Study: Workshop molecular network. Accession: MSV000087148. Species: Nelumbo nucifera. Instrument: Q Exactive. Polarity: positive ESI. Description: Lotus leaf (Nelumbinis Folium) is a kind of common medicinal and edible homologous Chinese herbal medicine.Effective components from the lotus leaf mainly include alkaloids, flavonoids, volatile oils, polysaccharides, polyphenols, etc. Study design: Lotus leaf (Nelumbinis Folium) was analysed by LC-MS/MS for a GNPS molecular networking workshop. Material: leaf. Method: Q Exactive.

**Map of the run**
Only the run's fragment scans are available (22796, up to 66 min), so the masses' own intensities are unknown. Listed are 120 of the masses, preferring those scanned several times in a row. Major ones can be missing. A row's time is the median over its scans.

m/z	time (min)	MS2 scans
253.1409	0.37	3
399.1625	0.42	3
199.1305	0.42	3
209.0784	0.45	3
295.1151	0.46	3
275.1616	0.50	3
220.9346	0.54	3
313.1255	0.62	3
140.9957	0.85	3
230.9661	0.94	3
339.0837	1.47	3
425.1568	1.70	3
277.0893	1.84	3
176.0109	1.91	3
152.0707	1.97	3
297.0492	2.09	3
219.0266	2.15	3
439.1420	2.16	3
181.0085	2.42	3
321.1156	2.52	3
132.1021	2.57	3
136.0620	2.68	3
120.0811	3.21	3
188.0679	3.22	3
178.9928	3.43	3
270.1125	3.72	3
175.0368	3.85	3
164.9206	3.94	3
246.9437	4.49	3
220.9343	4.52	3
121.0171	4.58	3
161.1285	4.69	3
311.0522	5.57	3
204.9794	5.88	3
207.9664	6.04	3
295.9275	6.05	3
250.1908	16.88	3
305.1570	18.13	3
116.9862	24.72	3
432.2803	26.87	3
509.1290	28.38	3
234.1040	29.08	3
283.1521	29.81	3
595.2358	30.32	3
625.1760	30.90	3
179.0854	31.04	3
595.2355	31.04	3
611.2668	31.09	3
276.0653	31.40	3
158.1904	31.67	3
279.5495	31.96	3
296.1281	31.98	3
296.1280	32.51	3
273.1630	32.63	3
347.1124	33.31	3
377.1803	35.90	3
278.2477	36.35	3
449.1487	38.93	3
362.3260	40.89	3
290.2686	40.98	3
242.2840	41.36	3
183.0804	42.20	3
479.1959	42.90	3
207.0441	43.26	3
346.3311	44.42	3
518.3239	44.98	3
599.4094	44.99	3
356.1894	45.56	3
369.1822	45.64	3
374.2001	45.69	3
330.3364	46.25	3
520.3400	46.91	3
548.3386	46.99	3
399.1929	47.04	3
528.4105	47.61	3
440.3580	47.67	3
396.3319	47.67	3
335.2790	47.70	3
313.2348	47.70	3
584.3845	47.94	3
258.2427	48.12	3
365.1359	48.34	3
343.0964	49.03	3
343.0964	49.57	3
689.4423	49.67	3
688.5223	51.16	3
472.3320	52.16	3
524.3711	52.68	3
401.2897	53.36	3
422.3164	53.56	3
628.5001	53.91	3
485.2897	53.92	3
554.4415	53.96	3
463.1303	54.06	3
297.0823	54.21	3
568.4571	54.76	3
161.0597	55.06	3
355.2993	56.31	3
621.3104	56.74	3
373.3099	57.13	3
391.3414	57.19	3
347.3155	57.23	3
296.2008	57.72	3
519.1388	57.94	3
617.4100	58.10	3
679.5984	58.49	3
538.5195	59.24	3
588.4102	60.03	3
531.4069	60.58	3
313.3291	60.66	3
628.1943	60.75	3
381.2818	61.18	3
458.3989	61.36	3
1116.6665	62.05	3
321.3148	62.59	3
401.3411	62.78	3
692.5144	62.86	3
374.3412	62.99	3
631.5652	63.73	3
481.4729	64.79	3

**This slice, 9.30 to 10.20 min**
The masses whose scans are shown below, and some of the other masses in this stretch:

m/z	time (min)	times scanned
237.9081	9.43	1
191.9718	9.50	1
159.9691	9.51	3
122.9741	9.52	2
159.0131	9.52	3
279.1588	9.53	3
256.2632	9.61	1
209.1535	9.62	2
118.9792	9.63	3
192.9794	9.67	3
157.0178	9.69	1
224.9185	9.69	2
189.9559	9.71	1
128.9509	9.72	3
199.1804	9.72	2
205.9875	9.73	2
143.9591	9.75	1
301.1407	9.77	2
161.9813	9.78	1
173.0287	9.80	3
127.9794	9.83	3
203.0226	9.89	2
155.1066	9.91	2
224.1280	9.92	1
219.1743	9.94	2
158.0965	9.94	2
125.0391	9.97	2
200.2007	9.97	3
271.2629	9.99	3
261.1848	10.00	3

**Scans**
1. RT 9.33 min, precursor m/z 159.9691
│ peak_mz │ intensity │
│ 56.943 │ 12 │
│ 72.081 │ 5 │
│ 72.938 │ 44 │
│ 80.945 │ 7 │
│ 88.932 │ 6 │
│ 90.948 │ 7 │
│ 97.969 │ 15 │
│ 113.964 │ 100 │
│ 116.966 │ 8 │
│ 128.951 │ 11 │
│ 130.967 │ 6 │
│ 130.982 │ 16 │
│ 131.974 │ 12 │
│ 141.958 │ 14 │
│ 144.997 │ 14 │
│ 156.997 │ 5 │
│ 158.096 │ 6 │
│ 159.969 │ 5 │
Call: Reads as inorganic or metal-containing ion.

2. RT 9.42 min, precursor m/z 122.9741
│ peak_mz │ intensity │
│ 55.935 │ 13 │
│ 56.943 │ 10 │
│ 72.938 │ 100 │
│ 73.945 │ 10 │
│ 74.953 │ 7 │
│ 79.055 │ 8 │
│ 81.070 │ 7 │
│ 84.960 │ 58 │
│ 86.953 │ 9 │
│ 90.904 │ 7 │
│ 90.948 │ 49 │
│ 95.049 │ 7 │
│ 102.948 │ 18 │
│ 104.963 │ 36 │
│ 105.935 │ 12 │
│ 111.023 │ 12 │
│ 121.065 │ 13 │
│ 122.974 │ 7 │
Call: Reads as inorganic or metal-containing ion.

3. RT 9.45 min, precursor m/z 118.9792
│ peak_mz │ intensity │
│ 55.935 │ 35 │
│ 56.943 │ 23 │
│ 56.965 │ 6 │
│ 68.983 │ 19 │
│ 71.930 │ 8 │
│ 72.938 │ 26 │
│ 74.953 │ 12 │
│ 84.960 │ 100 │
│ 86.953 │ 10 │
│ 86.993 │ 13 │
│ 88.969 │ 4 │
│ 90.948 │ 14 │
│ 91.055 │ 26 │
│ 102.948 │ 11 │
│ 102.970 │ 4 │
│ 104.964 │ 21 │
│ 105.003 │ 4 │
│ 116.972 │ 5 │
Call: Reads as inorganic or metal-containing ion.

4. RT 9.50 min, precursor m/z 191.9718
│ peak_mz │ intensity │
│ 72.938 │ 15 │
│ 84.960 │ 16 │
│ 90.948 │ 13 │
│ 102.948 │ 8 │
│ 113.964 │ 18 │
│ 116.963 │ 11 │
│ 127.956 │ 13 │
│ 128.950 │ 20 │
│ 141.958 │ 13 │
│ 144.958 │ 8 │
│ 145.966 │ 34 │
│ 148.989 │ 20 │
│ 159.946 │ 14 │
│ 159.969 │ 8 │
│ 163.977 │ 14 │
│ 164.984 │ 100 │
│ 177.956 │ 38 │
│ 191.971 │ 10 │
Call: Reads as inorganic or metal-containing ion.

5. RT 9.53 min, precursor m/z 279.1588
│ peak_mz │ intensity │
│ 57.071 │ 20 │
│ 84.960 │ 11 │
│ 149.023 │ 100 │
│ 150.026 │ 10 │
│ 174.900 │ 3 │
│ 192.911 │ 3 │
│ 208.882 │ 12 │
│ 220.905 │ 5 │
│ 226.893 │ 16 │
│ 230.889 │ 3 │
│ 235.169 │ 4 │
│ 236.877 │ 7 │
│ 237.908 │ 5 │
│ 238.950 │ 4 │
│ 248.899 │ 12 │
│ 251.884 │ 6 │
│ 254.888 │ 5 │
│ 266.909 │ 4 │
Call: C16H23O4+; most likely C16H22O4 as [M+H]+. No structure assigned. Class: Benzene and substituted derivatives.
Possible structures for C16H22O4 [M+H]+ (probability): Octyl hydrogen phthalate, CCCCCCCCOC(=O)c1ccccc1C(=O)O, p=11% | Diisobutyl phthalate, CC(C)COC(=O)c1ccccc1C(=O)OCC(C)C, p=9% | Dibutyl phthalate, CCCCOC(=O)c1ccccc1C(=O)OCCCC, p=5% | none of these, p=75%
Assigned peaks: 57.071: C4H9+ | 149.023: C8H5O3+

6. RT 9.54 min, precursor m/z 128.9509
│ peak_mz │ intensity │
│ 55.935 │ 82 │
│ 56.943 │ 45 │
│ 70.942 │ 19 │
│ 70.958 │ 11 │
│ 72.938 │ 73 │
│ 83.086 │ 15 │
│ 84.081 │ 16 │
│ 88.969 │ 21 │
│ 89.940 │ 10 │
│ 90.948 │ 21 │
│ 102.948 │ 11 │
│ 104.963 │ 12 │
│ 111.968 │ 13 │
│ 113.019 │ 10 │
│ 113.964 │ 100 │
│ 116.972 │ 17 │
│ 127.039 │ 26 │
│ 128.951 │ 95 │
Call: Reads as inorganic or metal-containing ion.

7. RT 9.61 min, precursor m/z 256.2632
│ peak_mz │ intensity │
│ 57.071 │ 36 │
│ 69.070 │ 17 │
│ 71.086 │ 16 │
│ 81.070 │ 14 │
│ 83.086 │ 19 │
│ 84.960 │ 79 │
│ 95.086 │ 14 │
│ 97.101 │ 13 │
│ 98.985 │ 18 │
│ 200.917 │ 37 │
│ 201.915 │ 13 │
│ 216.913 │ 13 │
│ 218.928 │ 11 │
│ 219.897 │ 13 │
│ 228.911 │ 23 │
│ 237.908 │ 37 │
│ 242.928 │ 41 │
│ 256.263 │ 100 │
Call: Tentative composition C16H34NO+. Some main peaks are unassigned, so the spectrum may be mixed.

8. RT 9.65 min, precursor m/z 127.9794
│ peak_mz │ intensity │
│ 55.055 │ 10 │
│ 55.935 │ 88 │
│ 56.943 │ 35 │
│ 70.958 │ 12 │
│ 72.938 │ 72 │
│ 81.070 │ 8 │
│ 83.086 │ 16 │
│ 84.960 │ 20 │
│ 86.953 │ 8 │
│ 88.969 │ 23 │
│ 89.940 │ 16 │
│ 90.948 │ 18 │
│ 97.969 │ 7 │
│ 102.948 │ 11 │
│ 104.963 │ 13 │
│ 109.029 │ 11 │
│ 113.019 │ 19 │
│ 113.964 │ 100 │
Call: Reads as iron adduct ion (FeC3H6NO+).

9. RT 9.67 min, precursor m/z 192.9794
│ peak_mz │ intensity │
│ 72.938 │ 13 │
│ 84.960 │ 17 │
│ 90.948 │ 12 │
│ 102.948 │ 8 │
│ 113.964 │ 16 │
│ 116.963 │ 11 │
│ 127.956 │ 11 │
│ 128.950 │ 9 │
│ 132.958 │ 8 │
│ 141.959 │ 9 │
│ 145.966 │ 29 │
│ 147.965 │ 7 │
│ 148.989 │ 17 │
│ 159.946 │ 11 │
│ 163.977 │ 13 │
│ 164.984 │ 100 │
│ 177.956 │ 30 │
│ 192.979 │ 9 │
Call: Reads as inorganic or metal-containing ion.

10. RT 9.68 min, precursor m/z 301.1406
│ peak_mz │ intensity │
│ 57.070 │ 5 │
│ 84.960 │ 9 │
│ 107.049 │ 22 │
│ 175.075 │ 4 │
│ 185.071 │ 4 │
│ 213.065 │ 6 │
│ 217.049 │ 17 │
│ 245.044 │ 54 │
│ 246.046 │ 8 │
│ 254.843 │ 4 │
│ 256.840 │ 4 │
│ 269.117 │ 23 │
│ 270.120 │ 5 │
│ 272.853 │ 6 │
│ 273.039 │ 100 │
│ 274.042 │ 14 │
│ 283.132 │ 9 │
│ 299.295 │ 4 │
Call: Composition C16H22NaO4+; not identified further. This ion alone may not settle the call.

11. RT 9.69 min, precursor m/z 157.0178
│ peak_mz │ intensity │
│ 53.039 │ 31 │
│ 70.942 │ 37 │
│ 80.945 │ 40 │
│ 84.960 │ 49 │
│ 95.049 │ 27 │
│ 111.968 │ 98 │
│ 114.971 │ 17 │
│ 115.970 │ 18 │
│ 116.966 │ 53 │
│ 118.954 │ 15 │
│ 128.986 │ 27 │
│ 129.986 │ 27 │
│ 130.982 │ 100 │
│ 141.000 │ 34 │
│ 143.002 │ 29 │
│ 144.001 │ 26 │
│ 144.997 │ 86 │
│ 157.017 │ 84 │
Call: Reads as inorganic or metal-containing ion.

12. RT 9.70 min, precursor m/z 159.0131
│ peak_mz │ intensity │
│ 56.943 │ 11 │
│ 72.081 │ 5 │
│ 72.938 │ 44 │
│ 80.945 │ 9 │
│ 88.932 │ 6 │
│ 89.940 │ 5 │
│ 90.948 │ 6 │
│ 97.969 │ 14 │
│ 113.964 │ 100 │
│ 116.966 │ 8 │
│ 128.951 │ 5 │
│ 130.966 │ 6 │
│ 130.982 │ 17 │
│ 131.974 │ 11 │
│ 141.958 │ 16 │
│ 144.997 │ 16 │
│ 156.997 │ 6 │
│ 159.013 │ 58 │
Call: Reads as inorganic or metal-containing ion.

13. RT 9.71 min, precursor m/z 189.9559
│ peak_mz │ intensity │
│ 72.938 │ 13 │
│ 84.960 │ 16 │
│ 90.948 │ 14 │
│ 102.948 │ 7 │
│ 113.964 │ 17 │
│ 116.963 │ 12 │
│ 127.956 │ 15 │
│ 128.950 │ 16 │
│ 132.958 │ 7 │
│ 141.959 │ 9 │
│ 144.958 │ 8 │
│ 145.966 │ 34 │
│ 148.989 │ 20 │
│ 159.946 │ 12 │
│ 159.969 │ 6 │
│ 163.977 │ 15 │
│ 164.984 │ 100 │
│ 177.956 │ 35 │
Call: Reads as inorganic or metal-containing ion.

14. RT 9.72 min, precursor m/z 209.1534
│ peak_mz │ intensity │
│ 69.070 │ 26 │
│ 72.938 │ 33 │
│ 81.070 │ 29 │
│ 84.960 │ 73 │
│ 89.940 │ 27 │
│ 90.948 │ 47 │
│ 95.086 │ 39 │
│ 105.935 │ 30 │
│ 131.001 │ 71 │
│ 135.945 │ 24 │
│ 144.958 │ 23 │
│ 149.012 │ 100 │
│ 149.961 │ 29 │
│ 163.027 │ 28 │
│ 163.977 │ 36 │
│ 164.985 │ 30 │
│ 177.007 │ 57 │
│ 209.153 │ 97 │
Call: Tentative composition C13H21O2+. Some main peaks are unassigned, so the spectrum may be mixed.

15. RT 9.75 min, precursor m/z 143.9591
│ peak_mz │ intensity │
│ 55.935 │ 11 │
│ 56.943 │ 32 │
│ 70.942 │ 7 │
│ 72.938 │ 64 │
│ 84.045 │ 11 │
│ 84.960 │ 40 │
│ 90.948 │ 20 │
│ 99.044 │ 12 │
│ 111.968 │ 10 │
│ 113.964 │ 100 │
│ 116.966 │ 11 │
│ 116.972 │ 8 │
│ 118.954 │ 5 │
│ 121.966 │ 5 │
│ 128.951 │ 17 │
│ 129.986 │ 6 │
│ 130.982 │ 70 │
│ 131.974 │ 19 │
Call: Reads as inorganic or metal-containing ion.

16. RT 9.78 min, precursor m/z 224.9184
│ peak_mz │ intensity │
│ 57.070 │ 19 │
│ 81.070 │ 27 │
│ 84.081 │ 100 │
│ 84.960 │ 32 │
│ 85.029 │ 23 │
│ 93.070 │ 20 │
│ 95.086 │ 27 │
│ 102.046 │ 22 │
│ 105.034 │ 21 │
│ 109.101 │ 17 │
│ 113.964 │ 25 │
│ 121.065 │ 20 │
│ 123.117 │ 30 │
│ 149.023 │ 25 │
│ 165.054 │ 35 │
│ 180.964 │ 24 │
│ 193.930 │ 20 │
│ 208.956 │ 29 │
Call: No confident formula. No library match.

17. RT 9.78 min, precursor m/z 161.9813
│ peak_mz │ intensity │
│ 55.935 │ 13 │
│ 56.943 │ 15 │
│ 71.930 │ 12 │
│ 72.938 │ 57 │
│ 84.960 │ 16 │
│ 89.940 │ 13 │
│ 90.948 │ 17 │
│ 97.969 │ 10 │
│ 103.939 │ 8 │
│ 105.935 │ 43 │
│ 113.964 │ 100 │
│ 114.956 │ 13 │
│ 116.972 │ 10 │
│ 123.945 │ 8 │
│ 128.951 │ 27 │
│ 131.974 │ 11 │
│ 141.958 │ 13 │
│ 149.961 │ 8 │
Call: Reads as inorganic or metal-containing ion.

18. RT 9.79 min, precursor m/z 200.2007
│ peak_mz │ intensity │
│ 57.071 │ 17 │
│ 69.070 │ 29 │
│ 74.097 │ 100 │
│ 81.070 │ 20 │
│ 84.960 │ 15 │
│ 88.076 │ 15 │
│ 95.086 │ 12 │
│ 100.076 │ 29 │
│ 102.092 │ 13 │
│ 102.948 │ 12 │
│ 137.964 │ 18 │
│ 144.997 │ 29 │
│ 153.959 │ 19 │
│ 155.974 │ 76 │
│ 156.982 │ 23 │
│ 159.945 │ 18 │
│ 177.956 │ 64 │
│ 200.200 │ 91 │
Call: Composition C12H26NO+; not identified further.

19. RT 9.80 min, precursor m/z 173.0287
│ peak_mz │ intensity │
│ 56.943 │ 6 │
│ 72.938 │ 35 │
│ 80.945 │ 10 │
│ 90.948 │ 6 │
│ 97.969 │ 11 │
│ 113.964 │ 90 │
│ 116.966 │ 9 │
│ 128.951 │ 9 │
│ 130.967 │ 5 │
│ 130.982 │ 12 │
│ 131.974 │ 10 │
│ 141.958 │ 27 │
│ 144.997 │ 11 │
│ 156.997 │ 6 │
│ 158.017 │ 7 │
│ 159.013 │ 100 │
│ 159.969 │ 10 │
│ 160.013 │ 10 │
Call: Reads as inorganic or metal-containing ion.

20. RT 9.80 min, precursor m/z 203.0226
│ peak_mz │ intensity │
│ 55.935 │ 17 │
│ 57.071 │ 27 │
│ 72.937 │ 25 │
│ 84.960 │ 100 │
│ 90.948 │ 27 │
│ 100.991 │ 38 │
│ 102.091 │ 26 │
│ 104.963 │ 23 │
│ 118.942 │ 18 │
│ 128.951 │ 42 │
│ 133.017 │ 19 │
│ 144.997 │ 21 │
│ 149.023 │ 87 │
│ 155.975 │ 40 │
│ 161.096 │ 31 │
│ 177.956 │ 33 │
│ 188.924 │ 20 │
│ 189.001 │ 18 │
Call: Reads as inorganic or metal-containing ion.

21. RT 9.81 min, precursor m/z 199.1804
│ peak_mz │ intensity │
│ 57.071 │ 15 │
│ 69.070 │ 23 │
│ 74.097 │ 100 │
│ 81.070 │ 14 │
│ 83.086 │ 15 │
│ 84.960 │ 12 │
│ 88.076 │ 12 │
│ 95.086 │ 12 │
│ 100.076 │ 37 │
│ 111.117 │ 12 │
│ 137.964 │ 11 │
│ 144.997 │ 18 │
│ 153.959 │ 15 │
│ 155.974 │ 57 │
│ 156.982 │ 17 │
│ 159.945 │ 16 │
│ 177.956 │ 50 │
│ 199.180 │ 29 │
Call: Tentative composition C11H23N2O+.
Assigned peaks: 57.071: C4H9+ | 69.070: C5H9+ | 74.097: C4H12N+ | 81.070: C6H9+ | 83.086: C6H11+ | 88.076: C4H10NO+ | 95.086: C7H11+ | 100.076: C5H10NO+ (loss of C6H13N) | 111.117: C8H15+ (loss of C3H8N2O) | 199.180: C11H23N2O+ (precursor)

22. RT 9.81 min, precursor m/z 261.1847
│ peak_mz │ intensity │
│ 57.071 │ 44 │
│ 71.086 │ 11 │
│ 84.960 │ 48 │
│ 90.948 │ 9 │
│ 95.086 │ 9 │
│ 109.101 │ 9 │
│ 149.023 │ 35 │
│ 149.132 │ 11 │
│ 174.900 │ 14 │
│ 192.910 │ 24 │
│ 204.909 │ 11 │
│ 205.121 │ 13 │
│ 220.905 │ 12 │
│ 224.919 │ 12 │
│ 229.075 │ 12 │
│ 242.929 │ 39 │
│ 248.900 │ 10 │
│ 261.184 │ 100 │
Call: Tentative composition C17H25O2+. This spectrum alone may not be enough to confirm it. Some main peaks are unassigned, so the spectrum may be mixed.

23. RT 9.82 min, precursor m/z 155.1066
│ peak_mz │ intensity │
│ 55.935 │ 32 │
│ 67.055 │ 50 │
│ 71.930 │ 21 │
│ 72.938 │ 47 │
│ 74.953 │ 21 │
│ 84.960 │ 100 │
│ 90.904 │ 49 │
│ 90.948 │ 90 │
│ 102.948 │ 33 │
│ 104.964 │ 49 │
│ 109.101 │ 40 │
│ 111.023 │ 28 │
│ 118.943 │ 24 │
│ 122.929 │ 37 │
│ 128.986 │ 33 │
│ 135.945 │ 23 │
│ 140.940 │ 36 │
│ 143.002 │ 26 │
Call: C9H15O2+; most likely C9H14O2 as [M+H]+. No structure assigned. Some main peaks are unassigned, so the spectrum may be mixed.

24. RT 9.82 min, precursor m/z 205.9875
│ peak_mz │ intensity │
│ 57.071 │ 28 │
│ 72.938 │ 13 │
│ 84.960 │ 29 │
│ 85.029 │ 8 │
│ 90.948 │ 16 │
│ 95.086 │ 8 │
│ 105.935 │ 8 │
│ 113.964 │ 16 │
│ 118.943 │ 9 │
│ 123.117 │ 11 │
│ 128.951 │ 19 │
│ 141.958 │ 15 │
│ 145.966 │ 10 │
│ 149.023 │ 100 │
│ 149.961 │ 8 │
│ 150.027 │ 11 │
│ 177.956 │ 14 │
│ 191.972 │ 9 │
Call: Neutral losses: C2H4 to 177.956. No confident formula. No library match.

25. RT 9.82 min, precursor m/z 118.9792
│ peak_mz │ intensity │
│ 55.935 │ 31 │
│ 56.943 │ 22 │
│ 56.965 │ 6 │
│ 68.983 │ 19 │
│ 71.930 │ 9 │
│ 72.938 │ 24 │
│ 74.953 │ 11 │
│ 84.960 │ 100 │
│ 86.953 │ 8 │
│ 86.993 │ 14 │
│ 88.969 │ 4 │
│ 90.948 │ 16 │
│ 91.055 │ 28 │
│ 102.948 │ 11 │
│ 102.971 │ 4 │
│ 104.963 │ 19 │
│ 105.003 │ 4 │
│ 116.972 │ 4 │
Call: Reads as inorganic or metal-containing ion.

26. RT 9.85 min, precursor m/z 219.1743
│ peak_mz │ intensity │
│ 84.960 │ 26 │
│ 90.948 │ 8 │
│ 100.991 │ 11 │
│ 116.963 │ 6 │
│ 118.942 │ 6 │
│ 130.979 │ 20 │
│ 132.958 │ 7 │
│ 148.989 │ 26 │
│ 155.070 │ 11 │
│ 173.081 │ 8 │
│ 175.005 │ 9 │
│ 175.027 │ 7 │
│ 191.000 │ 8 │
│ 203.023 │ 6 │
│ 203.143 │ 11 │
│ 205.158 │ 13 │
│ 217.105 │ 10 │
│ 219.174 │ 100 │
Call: No confident formula. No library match.

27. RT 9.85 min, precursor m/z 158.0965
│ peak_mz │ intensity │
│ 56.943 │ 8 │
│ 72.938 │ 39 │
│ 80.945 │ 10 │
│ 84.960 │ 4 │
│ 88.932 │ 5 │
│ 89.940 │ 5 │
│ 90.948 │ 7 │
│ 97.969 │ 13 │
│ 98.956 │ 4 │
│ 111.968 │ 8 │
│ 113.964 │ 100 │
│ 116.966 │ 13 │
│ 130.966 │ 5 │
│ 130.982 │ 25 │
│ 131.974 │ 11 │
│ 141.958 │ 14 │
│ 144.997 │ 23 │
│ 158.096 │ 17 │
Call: Reads as inorganic or metal-containing ion.

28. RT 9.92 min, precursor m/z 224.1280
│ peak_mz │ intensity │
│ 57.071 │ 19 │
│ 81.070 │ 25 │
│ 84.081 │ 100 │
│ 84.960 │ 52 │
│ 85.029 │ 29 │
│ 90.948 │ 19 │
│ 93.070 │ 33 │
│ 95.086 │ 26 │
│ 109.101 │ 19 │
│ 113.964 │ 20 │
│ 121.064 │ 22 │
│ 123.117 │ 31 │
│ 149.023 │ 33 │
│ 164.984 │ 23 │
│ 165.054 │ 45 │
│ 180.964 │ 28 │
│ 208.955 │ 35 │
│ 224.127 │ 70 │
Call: Composition C12H18NO3+; not identified further.
Assigned peaks: 57.071: C4H9+ | 81.070: C6H9+ | 84.081: C5H10N+ | 85.029: C4H5O2+ | 93.070: C7H9+ | 95.086: C7H11+ | 109.101: C8H13+ | 121.064: C8H9O+ | 123.117: C9H15+ | 165.054: C9H9O3+ (loss of C3H9N) | 224.127: C12H18NO3+ (precursor)

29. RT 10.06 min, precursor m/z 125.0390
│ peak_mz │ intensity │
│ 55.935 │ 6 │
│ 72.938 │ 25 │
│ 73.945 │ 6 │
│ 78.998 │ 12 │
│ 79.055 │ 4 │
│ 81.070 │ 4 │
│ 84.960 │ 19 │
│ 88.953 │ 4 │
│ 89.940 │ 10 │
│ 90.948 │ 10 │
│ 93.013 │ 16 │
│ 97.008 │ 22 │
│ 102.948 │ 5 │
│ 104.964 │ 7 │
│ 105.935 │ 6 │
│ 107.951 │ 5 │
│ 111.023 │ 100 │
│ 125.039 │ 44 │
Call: Neutral losses: C2H4 to 97.008, CH4O to 93.013, C2H6O to 78.998. No confident formula. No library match.

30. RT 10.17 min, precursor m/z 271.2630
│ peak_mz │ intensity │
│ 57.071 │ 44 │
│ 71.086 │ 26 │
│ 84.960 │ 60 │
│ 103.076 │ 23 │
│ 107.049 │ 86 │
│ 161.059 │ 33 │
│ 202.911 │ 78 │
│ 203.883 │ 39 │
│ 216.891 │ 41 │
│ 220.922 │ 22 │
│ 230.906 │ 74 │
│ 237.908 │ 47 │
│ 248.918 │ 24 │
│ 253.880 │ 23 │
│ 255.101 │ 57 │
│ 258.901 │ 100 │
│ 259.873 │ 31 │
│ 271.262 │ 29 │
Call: C17H35O2+; most likely C17H34O2 as [M+H]+. No structure assigned. Some main peaks are unassigned, so the spectrum may be mixed.

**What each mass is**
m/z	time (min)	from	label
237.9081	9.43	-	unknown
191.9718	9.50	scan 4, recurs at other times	probably an inorganic or metal-containing ion (perhaps background, or a peak's tail)
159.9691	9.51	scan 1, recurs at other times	probably an inorganic or metal-containing ion (perhaps background, or a peak's tail)
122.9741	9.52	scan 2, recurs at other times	probably an inorganic or metal-containing ion (perhaps background, or a peak's tail)
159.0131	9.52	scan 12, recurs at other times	probably an inorganic or metal-containing ion (perhaps background, or a peak's tail)
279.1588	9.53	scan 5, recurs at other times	probably C16H22O4 [M+H]+ (perhaps background, or a peak's tail)
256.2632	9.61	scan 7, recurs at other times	tentatively C16H34NO+ (the spectrum may be mixed) (perhaps background, or a peak's tail)
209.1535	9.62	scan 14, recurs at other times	tentatively C13H21O2+ (the spectrum may be mixed) (perhaps background, or a peak's tail)
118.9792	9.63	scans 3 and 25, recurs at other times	probably an inorganic or metal-containing ion (perhaps background, or a peak's tail)
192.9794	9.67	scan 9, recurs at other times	probably an inorganic or metal-containing ion (perhaps background, or a peak's tail)
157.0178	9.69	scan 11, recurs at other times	probably an inorganic or metal-containing ion (perhaps background, or a peak's tail)
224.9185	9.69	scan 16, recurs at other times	unknown (perhaps background, or a peak's tail)
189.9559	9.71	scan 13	probably an inorganic or metal-containing ion
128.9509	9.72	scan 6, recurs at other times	probably an inorganic or metal-containing ion (perhaps background, or a peak's tail)
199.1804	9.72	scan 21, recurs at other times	tentatively C11H23N2O+ (perhaps background, or a peak's tail)
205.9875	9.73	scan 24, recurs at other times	unknown (perhaps background, or a peak's tail)
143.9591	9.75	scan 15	probably an inorganic or metal-containing ion
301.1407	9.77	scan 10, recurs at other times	probably C16H22NaO4+ (perhaps background, or a peak's tail)
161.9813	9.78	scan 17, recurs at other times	probably an inorganic or metal-containing ion (perhaps background, or a peak's tail)
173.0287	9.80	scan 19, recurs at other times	probably an inorganic or metal-containing ion (perhaps background, or a peak's tail)
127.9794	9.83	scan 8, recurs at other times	probably an iron adduct ion (perhaps background, or a peak's tail)
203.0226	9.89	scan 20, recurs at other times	probably an inorganic or metal-containing ion (perhaps background, or a peak's tail)
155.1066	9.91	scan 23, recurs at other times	probably C9H14O2 [M+H]+ (the spectrum may be mixed) (perhaps background, or a peak's tail)
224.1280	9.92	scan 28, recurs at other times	C12H18NO3+ (perhaps background, or a peak's tail)
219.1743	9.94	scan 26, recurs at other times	unknown (perhaps background, or a peak's tail)
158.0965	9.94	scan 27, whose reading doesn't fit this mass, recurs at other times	unknown (perhaps background, or a peak's tail)
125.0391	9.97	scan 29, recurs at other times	unknown (perhaps background, or a peak's tail)
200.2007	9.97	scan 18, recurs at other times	probably C12H26NO+ (perhaps background, or a peak's tail)
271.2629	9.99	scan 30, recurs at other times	probably C17H34O2 [M+H]+ (the spectrum may be mixed) (perhaps background, or a peak's tail)
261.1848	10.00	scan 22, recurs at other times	tentatively C17H25O2+ (the spectrum may be mixed) (perhaps background, or a peak's tail)